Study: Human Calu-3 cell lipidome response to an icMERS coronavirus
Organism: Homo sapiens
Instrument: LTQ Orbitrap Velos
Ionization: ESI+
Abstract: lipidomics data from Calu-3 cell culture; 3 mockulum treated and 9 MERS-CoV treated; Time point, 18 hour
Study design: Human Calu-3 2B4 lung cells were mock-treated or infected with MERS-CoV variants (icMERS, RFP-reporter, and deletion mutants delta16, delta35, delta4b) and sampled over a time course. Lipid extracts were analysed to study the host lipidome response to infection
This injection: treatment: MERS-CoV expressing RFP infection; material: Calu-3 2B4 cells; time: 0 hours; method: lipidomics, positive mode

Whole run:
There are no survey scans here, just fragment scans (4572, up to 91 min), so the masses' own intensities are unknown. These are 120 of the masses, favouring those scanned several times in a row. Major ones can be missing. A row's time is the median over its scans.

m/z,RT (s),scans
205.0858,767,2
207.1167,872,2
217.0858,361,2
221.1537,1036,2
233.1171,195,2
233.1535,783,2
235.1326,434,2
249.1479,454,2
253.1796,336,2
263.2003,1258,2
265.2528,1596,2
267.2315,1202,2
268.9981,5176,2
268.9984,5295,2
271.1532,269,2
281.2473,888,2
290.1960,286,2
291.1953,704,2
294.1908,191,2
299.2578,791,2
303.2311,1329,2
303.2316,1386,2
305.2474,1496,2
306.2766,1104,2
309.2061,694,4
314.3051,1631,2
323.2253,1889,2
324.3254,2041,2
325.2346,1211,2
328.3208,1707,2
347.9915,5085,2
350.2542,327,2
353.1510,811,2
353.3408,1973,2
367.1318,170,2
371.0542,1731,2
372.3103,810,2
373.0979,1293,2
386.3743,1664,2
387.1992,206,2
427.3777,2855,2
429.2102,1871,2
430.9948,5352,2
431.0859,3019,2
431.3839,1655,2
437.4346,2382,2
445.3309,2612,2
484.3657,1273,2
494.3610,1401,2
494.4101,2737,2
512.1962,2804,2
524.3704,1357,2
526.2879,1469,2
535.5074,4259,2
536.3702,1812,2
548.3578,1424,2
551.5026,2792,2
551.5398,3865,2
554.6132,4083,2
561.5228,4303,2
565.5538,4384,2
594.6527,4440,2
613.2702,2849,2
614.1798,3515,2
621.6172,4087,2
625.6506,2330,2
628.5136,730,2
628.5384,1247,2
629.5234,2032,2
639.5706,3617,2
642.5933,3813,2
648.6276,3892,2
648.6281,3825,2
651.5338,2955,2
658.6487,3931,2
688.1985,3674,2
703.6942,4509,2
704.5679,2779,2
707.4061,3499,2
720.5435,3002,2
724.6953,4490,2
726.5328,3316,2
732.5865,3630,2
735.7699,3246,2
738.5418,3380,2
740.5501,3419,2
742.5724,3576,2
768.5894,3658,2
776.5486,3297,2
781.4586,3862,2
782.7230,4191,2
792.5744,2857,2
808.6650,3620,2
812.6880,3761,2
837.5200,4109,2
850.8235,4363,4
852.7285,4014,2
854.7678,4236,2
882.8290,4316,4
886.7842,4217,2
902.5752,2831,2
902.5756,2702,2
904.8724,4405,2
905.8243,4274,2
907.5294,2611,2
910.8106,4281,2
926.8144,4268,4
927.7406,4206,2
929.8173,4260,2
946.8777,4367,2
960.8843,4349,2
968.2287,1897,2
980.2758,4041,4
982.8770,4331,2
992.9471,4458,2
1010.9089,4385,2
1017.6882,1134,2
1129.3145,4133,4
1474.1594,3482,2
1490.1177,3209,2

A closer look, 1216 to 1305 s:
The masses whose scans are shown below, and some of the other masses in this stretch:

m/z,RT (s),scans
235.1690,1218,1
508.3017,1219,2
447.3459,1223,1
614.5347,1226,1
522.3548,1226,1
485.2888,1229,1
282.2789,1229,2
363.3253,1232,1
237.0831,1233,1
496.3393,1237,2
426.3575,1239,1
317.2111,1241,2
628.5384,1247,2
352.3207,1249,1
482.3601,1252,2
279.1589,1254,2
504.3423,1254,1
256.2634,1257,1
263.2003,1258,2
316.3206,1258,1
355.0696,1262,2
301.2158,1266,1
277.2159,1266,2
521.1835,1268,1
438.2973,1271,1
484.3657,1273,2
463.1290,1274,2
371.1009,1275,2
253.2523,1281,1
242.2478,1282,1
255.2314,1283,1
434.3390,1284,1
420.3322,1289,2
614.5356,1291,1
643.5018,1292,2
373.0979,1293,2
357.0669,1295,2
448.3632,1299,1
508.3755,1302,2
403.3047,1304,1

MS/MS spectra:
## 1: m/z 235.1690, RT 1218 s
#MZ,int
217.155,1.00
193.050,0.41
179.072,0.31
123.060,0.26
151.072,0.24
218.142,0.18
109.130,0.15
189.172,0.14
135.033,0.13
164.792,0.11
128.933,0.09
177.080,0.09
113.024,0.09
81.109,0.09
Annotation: Tentative composition C15H23O2+. A better scan would help confirm this.

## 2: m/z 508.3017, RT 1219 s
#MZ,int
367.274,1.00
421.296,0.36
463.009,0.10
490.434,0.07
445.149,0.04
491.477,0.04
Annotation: Ion formula C24H47NO8P+; adduct and structure open. A better scan would help confirm this.

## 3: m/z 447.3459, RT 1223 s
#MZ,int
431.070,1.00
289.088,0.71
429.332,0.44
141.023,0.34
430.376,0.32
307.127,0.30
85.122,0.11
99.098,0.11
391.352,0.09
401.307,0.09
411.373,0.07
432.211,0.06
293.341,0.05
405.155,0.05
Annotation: Tentative composition C28H47O4+. Some main peaks are unassigned, so the spectrum may be mixed.

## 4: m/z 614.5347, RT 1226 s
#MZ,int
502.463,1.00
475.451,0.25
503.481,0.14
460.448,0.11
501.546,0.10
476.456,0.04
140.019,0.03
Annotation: Likely inorganic or metal-containing ion. A better scan would help confirm this.

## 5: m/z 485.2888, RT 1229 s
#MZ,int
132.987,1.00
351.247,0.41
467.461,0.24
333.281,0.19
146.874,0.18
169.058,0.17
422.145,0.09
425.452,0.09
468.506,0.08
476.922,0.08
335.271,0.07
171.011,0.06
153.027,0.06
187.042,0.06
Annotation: Ion formula C29H41O6+; adduct and structure open. A better scan would help confirm this. Some main peaks are unassigned, so the spectrum may be mixed.

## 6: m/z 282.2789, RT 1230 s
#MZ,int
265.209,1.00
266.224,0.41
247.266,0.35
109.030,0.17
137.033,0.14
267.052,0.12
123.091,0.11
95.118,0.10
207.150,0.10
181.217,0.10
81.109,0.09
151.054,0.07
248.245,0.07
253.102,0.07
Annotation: Tentative composition C18H36NO+. Some main peaks are unassigned, so the spectrum may be mixed.

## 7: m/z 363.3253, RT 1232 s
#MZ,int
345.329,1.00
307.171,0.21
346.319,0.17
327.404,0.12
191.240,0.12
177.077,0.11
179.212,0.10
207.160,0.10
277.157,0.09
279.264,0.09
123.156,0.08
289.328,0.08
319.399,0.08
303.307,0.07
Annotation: Tentative composition C24H43O2+. A better scan would help confirm this. Some main peaks are unassigned, so the spectrum may be mixed.

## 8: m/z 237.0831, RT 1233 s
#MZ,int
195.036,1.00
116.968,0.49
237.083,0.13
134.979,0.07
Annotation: Likely inorganic or metal-containing ion.

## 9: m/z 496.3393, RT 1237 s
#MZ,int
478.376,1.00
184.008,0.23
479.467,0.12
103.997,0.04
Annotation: Tentative composition C24H51NO7P+. Some main peaks are unassigned, so the spectrum may be mixed.

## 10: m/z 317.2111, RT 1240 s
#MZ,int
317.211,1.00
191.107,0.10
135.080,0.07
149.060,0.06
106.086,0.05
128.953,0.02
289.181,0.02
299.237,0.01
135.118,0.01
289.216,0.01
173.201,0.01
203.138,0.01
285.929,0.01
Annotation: Tentative composition C20H29O3+.
Peaks:
  317.211 C20H29O3+ (precursor)
  289.216 C19H29O2+ (loss of CO)
  191.107 C12H15O2+
  149.060 C9H9O2+
  135.080 C9H11O+
Structure candidates for C20H28O3 [M+H]+, most likely first:
  0.19 CC(C)c1cc(C=O)c(C2(C)CCCC(C)(C)C2C=O)cc1O
  0.81 something else

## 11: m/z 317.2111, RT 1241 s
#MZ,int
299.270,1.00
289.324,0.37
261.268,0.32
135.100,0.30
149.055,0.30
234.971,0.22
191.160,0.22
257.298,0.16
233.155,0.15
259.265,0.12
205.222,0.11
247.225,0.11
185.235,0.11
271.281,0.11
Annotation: Tentative composition C20H29O3+. A better scan would help confirm this.

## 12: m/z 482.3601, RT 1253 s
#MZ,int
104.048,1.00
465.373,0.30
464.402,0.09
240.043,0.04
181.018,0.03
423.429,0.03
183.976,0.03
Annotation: Ion formula C24H53NO6P+; adduct and structure open. A better scan would help confirm this.

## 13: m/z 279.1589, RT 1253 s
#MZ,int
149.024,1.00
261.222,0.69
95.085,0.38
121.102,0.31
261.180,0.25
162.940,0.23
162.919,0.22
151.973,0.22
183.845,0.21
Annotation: C16H23O4+; most likely C16H22O4 as [M+H]+. No structure assigned.

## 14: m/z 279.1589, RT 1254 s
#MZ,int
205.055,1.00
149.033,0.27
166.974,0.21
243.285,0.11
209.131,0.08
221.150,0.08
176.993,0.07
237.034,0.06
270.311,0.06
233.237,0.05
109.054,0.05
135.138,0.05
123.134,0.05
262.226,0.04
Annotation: Ion formula C16H23O4+; adduct and structure open. A better scan would help confirm this. Some main peaks are unassigned, so the spectrum may be mixed.

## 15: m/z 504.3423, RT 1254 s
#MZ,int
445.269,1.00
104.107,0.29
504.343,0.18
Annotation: A weak lead: LPC O-16:0, C24H52NO6P, [M+Na]+.
Peaks:
  504.343 C24H52NNaO6P+ (precursor)
  445.269 C21H43NaO6P+ (loss of C3H9N)
  104.107 C5H14NO+

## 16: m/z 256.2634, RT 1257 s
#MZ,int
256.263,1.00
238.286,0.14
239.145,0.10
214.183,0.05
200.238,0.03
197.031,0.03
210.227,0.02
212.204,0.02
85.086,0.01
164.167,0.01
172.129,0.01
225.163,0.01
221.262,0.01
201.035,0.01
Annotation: Tentative composition C16H34NO+. A better scan would help confirm this.

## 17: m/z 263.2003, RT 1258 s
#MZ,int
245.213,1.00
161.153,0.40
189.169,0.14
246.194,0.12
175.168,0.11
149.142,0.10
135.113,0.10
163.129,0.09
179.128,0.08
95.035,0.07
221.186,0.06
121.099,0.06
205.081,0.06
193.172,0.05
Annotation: Tentative composition C17H27O2+. Some main peaks are unassigned, so the spectrum may be mixed.

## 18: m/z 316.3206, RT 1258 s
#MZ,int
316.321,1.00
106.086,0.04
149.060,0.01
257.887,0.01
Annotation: Ion formula C19H42NO2+; adduct and structure open.
Peaks:
  316.321 C19H42NO2+ (precursor)
  106.086 C4H12NO2+

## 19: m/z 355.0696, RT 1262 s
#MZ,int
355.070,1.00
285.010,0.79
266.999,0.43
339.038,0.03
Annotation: Likely siloxane background ion.

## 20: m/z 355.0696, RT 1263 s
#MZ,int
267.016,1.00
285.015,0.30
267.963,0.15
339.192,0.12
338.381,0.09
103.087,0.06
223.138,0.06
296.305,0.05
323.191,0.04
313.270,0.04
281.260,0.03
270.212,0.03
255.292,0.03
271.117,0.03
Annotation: Likely siloxane background ion. A better scan would help confirm this.

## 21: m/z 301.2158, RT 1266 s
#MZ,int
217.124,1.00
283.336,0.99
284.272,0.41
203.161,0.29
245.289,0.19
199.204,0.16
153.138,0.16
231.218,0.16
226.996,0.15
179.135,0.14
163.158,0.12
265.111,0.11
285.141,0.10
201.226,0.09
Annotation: Ion formula C20H29O2+; adduct and structure open. A better scan would help confirm this.

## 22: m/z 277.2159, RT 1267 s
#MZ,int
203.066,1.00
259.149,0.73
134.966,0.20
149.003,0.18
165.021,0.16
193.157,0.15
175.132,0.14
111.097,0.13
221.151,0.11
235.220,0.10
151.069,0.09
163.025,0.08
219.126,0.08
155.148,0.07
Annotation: Ion formula C18H29O2+; adduct and structure open. A better scan would help confirm this. Some main peaks are unassigned, so the spectrum may be mixed.

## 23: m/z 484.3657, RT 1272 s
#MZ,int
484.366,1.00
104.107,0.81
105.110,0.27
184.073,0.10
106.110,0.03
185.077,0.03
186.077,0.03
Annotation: Probably LPC O-16:0, C24H52NO6P, as [M+H]+. What was isolated is the M+2 isotope of that ion.

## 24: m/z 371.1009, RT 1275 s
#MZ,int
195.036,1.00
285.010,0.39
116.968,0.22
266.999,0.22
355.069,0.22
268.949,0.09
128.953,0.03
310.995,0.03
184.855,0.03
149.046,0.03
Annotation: Likely siloxane background ion.

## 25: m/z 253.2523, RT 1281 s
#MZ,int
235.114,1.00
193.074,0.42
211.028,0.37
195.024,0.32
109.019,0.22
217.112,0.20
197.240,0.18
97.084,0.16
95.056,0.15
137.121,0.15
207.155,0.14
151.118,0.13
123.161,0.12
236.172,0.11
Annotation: Tentative composition C17H33O+. A better scan would help confirm this. Some main peaks are unassigned, so the spectrum may be mixed.

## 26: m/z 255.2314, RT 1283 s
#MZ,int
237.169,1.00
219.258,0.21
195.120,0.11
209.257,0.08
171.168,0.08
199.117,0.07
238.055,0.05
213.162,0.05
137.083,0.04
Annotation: Tentative composition C16H31O2+. Some main peaks are unassigned, so the spectrum may be mixed.

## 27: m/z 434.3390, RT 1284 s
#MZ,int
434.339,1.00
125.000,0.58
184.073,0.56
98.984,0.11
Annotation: C23H49NO4P+; most likely C23H48NO4P as [M+H]+. No structure assigned.
Peaks:
  434.339 C23H49NO4P+ (precursor)
  184.073 C5H15NO4P+
  125.000 C2H6O4P+
  98.984 H4O4P+

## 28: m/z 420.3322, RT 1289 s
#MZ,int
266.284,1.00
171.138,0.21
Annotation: Tentative composition C22H46NO6+.
Peaks:
  266.284 C18H36N+
  171.138 C10H19O2+

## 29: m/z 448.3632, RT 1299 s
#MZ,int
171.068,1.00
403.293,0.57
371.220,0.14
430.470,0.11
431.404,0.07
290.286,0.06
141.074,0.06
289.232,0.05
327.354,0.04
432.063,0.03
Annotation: Tentative composition C24H50NO6+. A better scan would help confirm this.

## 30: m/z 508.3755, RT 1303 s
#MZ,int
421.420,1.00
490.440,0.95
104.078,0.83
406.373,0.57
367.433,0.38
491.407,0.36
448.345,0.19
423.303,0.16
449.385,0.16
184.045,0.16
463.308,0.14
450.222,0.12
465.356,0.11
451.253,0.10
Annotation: Tentative composition C26H55NO6P+. Some main peaks are unassigned, so the spectrum may be mixed.

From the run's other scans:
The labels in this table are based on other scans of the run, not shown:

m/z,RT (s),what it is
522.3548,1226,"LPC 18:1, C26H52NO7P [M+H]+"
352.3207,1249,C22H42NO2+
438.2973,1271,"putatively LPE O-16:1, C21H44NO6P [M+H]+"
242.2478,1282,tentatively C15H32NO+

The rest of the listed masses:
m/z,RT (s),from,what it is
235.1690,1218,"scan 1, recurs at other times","tentatively C15H23O2+ (perhaps background, or a peak's tail)"
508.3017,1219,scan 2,probably C24H47NO8P+
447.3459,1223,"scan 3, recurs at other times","tentatively C28H47O4+ (the spectrum may be mixed) (perhaps background, or a peak's tail)"
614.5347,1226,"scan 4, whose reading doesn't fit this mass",unassigned
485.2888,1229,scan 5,probably C29H41O6+ (the spectrum may be mixed)
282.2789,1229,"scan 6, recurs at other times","tentatively C18H36NO+ (the spectrum may be mixed) (perhaps background, or a peak's tail)"
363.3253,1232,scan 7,tentatively C24H43O2+ (the spectrum may be mixed)
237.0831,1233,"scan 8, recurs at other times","probably an inorganic or metal-containing ion (perhaps background, or a peak's tail)"
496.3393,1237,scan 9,tentatively C24H51NO7P+ (the spectrum may be mixed)
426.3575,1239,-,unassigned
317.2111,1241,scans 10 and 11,tentatively C20H29O3+
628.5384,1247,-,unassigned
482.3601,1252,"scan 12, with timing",probably [M+H]+ of the molecule that gives 504.3423 (tentatively LPC O-16:0)
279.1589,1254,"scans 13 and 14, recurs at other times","probably C16H22O4 [M+H]+ (perhaps background, or a peak's tail)"
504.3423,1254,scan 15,"tentatively LPC O-16:0, C24H52NO6P [M+Na]+"
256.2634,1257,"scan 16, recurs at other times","tentatively C16H34NO+ (perhaps background, or a peak's tail)"
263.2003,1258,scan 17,tentatively C17H27O2+ (the spectrum may be mixed)
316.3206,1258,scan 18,C19H42NO2+
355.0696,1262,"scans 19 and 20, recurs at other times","probably a siloxane background ion (perhaps background, or a peak's tail)"
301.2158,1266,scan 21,probably C20H29O2+
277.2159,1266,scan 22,probably C18H29O2+ (the spectrum may be mixed)
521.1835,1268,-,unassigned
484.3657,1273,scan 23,perhaps an isotope peak of C24H53NO6P+
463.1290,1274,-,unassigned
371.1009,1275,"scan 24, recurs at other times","probably a siloxane background ion (perhaps background, or a peak's tail)"
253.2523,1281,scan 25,tentatively C17H33O+ (the spectrum may be mixed)
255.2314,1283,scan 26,tentatively C16H31O2+ (the spectrum may be mixed)
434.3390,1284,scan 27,probably C23H48NO4P [M+H]+
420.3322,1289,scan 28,tentatively C22H46NO6+
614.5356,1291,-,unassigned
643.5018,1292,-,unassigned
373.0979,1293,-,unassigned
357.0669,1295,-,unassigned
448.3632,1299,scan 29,tentatively C24H50NO6+
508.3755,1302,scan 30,tentatively C26H55NO6P+ (the spectrum may be mixed)
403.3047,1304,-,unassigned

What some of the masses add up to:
- At 1254 s, 2 masses probably come from one molecule, tentatively LPC O-16:0 (C24H52NO6P): 504.3423 [M+Na]+ and 482.3601 [M+H]+.